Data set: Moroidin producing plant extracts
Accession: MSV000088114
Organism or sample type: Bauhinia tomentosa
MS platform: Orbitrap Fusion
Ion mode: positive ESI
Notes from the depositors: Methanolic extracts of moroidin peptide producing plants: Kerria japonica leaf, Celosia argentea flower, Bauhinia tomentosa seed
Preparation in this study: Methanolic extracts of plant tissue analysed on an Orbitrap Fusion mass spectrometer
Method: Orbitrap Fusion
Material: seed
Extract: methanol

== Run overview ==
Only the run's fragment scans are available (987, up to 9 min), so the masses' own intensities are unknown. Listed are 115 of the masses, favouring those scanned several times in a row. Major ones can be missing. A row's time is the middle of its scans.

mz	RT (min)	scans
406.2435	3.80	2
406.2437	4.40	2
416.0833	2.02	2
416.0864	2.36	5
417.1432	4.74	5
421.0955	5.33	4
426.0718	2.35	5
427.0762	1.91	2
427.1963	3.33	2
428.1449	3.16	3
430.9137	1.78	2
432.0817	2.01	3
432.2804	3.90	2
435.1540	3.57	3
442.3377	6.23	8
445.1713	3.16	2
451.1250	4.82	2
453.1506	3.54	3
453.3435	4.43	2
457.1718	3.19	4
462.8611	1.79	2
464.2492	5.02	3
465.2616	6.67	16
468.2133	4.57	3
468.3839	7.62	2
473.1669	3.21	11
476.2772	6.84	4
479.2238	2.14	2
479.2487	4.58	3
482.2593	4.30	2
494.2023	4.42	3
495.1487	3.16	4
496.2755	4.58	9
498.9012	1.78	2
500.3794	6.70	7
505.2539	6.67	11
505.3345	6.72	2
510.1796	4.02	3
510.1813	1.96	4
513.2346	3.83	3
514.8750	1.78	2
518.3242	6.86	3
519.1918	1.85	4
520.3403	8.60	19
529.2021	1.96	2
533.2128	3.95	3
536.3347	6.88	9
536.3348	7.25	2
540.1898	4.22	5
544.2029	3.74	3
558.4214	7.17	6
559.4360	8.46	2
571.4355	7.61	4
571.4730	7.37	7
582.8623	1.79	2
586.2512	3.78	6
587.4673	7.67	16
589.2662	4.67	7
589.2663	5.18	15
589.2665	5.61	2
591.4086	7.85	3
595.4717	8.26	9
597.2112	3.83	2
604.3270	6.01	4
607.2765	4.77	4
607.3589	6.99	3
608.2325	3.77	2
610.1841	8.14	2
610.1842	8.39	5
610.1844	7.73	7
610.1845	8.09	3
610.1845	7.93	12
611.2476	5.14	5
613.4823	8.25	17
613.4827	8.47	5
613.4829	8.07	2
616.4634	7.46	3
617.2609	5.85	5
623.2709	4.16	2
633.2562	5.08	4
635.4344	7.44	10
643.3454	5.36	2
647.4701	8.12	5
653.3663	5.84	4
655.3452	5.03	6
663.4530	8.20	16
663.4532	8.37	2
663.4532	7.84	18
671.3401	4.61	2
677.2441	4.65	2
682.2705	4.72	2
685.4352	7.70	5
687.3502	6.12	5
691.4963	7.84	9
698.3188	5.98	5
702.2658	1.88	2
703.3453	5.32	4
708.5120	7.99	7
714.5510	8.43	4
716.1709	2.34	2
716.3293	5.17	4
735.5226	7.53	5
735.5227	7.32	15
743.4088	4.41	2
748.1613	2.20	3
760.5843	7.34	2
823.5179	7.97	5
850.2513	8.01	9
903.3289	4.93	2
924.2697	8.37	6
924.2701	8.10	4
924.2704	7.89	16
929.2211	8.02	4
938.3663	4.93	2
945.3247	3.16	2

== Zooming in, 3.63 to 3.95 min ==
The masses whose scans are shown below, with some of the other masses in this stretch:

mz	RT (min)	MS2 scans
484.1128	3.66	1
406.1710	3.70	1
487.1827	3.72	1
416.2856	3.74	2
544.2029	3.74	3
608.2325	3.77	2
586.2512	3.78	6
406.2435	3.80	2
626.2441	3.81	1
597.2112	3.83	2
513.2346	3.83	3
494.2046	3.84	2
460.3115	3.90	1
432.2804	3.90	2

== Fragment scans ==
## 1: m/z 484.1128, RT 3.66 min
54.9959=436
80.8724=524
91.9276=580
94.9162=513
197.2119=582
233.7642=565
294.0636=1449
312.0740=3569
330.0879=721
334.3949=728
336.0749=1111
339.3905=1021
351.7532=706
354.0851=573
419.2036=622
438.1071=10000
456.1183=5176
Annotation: Neutral losses: CO to 456.1183, CH2O2 to 438.1071. No confident formula. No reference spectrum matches.

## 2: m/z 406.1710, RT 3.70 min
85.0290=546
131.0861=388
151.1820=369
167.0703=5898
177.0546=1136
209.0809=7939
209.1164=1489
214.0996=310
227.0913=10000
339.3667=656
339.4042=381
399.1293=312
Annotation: C17H28NO10+; most likely C17H24O10 as [M+NH4]+. No structure assigned. Class: Organooxygen compounds.
Annotated peaks:
85.0290 = C4H5O2+
167.0703 = C9H11O3+
177.0546 = C10H9O3+
209.0809 = C11H13O4+
209.1164 = C12H17O3+
227.0913 = C11H15O5+
Ranked candidates for C17H24O10 [M+NH4]+:
COc1cc(CCC(=O)O)cc(OC)c1OC1OC(CO)C(O)C(O)C1O (in silico), p=0.16
COc1cc(CCC(=O)OC2OC(CO)C(O)C(O)C2O)cc(OC)c1O (in silico), p=0.03
none of these, p=0.81

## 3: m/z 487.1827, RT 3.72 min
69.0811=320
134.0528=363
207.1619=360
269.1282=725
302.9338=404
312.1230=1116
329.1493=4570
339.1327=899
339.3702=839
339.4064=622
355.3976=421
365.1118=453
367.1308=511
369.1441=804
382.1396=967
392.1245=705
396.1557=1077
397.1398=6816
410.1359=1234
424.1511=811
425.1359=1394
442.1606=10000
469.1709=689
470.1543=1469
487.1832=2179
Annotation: C23H27N4O8+; most likely C23H26N4O8 as [M+H]+. No structure assigned. Class: Carboxylic acids and derivatives.
Annotated peaks:
269.1282 = C16H17N2O2+
312.1230 = C18H18NO4+
329.1493 = C18H21N2O4+
369.1441 = C20H21N2O5+
382.1396 = C20H20N3O5+
392.1245 = C21H18N3O5+
396.1557 = C21H22N3O5+
397.1398 = C21H21N2O6+
410.1359 = C21H20N3O6+
424.1511 = C22H22N3O6+
425.1359 = C22H21N2O7+
442.1606 = C22H24N3O7+
469.1709 = C23H25N4O7+
487.1832 = C23H27N4O8+ precursor

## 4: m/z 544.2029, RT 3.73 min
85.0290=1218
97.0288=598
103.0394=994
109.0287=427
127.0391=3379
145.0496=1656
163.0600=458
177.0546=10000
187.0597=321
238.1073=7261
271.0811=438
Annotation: The ion is C24H34NO13+. Class: Saccharolipids.
Annotated peaks:
85.0290 = C4H5O2+
97.0288 = C5H5O2+
103.0394 = C4H7O3+
109.0287 = C6H5O2+
127.0391 = C6H7O3+
145.0496 = C6H9O4+
163.0600 = C6H11O5+
177.0546 = C10H9O3+
238.1073 = C12H16NO4+
271.0811 = C12H15O7+

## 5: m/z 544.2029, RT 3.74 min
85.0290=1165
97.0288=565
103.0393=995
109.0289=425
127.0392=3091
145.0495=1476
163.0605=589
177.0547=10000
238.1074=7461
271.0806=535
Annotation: The ion is C24H34NO13+. Class: Saccharolipids.
Annotated peaks:
85.0290 = C4H5O2+
97.0288 = C5H5O2+
103.0393 = C4H7O3+
109.0289 = C6H5O2+
127.0392 = C6H7O3+
145.0495 = C6H9O4+
163.0605 = C6H11O5+
177.0547 = C10H9O3+
238.1074 = C12H16NO4+
271.0806 = C12H15O7+

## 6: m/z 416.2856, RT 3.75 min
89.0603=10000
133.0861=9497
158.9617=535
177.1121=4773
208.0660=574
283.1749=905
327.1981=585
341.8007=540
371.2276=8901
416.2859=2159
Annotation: C18H42NO9+; most likely C18H38O9 as [M+NH4]+. No structure assigned. Class: Organooxygen compounds.
Annotated peaks:
89.0603 = C4H9O2+
133.0861 = C6H13O3+
177.1121 = C8H17O4+
283.1749 = C12H27O7+
371.2276 = C16H35O9+
416.2859 = C18H42NO9+ precursor
Ranked candidates for C18H38O9 [M+NH4]+:
3,6,9,12,15,18,21,24-octaoxahexacosan-1-ol, CCOCCOCCOCCOCCOCCOCCOCCOCCO, p=0.41
none of these, p=0.59

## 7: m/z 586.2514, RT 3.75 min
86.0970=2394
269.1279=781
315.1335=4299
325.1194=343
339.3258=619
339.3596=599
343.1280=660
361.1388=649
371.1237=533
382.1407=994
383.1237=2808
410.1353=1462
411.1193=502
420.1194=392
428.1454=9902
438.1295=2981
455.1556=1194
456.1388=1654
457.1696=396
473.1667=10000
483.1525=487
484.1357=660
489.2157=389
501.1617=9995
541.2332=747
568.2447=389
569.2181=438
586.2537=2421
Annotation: By mass alone: 86.0970 C5H12N+. No confident formula. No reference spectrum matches.

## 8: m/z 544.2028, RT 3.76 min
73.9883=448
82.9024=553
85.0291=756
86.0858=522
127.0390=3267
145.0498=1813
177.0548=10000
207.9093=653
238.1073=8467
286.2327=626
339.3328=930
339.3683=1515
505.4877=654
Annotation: C24H34NO13+; most likely C24H33NO13 as [M+H]+. No structure assigned. Class: Saccharolipids.
Annotated peaks:
85.0291 = C4H5O2+
127.0390 = C6H7O3+
145.0498 = C6H9O4+
177.0548 = C10H9O3+
238.1073 = C12H16NO4+

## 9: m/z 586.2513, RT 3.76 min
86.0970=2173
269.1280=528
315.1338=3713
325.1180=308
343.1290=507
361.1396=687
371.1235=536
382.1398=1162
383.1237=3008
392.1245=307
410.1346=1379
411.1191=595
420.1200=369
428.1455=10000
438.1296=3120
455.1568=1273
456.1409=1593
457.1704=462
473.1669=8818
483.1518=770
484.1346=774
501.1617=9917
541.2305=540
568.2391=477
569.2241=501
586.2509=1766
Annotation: By mass alone: 86.0970 C5H12N+. No confident formula. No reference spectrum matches.

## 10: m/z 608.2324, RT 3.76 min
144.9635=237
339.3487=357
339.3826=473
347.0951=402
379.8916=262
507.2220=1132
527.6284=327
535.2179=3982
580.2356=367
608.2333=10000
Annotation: Tentative composition C28H35N5NaO9+.
Annotated peaks:
507.2220 = C25H32N4NaO6+
608.2333 = C28H35N5NaO9+ precursor

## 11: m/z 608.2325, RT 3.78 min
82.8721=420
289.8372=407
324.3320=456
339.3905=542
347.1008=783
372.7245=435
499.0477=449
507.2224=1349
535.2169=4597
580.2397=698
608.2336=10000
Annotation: Tentative composition C28H35N5NaO9+.
Annotated peaks:
347.1008 = C18H16N2NaO4+
507.2224 = C25H32N4NaO6+
535.2169 = C26H32N4NaO7+
580.2397 = C27H35N5NaO8+
608.2336 = C28H35N5NaO9+ precursor

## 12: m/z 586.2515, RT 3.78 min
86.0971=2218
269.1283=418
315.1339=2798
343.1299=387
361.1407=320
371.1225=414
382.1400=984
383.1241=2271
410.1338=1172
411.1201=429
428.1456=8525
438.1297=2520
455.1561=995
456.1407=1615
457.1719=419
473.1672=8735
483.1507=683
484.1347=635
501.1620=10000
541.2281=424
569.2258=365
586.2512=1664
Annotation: No confident formula. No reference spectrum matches.

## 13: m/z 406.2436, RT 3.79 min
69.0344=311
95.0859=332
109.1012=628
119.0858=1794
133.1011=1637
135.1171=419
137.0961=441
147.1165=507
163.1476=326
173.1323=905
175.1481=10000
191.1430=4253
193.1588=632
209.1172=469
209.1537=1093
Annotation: C19H36NO8+; most likely C19H32O8 as [M+NH4]+. No structure assigned.
Annotated peaks:
109.1012 = C8H13+
119.0858 = C9H11+
133.1011 = C10H13+
135.1171 = C10H15+
137.0961 = C9H13O+
147.1165 = C11H15+
173.1323 = C13H17+
175.1481 = C13H19+
191.1430 = C13H19O+
193.1588 = C13H21O+
209.1172 = C12H17O3+
209.1537 = C13H21O2+

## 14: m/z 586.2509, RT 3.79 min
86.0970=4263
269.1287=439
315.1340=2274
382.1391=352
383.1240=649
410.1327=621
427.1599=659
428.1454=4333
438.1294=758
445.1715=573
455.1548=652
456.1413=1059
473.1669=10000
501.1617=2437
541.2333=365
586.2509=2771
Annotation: By mass alone: 86.0970 C5H12N+. No confident formula. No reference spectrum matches.

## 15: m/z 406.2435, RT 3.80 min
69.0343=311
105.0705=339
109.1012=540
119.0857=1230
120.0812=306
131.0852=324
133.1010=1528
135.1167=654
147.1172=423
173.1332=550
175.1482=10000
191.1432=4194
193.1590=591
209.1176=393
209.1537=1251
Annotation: C19H36NO8+; most likely C19H32O8 as [M+NH4]+. No structure assigned.
Annotated peaks:
109.1012 = C8H13+
119.0857 = C9H11+
133.1010 = C10H13+
135.1167 = C10H15+
147.1172 = C11H15+
173.1332 = C13H17+
175.1482 = C13H19+
191.1432 = C13H19O+
193.1590 = C13H21O+
209.1537 = C13H21O2+

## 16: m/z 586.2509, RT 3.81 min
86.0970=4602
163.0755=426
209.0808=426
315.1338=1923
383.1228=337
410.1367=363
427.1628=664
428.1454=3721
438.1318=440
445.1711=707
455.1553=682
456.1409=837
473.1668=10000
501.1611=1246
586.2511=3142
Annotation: Tentative composition C27H40NO13+. This scan alone may not settle the call.
Annotated peaks:
163.0755 = C10H11O2+
209.0808 = C11H13O4+
445.1711 = C20H29O11+
455.1553 = C21H27O11+
473.1668 = C21H29O12+
501.1611 = C22H29O13+
586.2511 = C27H40NO13+ precursor

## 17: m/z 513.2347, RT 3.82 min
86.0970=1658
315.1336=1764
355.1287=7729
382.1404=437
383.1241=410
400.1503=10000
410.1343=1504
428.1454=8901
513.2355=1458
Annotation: Ranked ion formulas (unconfirmed): C26H33N4O7+ 0.80. The first would be C26H32N4O7 as [M+H]+. Under C26H33N4O7+: assigned product ions: 428.1454 C21H22N3O7+, 410.1343 C21H20N3O6+, 400.1503 C20H22N3O6+, 383.1241 C20H19N2O6+, 382.1404 C20H20N3O5+, 355.1287 C19H19N2O5+, 315.1336 C17H19N2O4+, 86.0970 C5H12N+. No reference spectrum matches.

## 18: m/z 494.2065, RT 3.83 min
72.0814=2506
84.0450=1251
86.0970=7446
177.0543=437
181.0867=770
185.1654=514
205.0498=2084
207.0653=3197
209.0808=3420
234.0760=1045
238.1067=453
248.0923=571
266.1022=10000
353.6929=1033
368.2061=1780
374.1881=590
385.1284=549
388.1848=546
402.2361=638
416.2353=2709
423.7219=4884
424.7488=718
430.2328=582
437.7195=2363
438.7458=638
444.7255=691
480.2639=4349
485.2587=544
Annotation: By mass alone: 86.0970 C5H12N+, 84.0450 C4H6NO+. No confident formula. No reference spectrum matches.

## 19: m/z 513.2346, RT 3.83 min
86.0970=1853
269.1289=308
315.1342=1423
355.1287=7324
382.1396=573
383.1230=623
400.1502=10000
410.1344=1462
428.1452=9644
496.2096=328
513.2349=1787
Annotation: Ranked ion formulas (unconfirmed): C26H33N4O7+ 0.87. The first would be C26H32N4O7 as [M+H]+. Under C26H33N4O7+: fragment formulas: 428.1452 C21H22N3O7+, 410.1344 C21H20N3O6+, 400.1502 C20H22N3O6+, 383.1230 C20H19N2O6+, 382.1396 C20H20N3O5+, 355.1287 C19H19N2O5+, 315.1342 C17H19N2O4+, 86.0970 C5H12N+. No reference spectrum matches.

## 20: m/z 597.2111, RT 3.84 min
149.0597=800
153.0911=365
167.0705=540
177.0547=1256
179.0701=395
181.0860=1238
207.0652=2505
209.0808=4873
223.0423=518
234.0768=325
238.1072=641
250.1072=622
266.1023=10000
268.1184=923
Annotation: By mass alone: 167.0705 C9H11O3+. Ranked ion formulas (unconfirmed): C21H38N2NaO16+ 0.10. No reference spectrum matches.

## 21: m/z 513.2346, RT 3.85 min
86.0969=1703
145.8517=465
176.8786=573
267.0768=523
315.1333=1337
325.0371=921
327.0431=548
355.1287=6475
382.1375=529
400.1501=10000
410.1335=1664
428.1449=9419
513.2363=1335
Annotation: By mass alone: 86.0969 C5H12N+. Ranked ion formulas (unconfirmed): C26H33N4O7+ 0.15. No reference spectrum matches.

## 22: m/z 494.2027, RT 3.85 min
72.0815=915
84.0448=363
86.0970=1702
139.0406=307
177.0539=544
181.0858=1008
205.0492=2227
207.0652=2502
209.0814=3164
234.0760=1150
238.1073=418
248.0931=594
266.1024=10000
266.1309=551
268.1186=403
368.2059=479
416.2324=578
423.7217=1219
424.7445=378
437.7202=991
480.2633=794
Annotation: Tentative composition C24H32NO10+.
Annotated peaks:
72.0815 = C4H10N+
86.0970 = C5H12N+
177.0539 = C10H9O3+
181.0858 = C10H13O3+
205.0492 = C11H9O4+
207.0652 = C11H11O4+
209.0814 = C11H13O4+
234.0760 = C12H12NO4+
238.1073 = C12H16NO4+
266.1024 = C13H16NO5+
268.1186 = C13H18NO5+

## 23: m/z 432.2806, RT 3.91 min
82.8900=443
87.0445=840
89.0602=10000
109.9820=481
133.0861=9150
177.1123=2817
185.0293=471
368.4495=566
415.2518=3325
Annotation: [M+NH4]+ of C18H38O10, probably Nonaethylene glycol, OCCOCCOCCOCCOCCOCCOCCOCCOCCO. Class: Organooxygen compounds.
Annotated peaks:
87.0445 = C4H7O2+
89.0602 = C4H9O2+ (piece *CCOCCO)
133.0861 = C6H13O3+ (piece *CCOCCOCCO)
177.1123 = C8H17O4+ (piece *CCOCCOCCOCCO)
185.0293 = C4H9O8+
Ranked candidates for C18H38O10 [M+NH4]+:
Nonaethylene glycol, OCCOCCOCCOCCOCCOCCOCCOCCOCCO, p=0.87
none of these, p=0.13

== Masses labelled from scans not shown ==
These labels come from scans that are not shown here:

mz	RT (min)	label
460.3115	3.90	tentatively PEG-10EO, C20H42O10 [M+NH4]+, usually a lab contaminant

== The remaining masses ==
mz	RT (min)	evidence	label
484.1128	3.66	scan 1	unassigned
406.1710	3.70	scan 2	probably C17H24O10 [M+NH4]+
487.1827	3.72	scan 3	probably C23H26N4O8 [M+H]+
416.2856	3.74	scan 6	probably C18H38O9 [M+NH4]+
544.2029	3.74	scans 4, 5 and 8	probably C24H33NO13 [M+H]+
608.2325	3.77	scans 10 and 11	tentatively C28H35N5NaO9+
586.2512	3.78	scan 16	tentatively C27H40NO13+
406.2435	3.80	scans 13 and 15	probably C19H32O8 [M+NH4]+
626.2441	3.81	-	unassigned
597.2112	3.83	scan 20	unassigned
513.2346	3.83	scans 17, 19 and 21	unassigned
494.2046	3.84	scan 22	tentatively C24H32NO10+
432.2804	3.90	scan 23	likely Nonaethylene glycol, C18H38O10 [M+NH4]+, usually a lab contaminant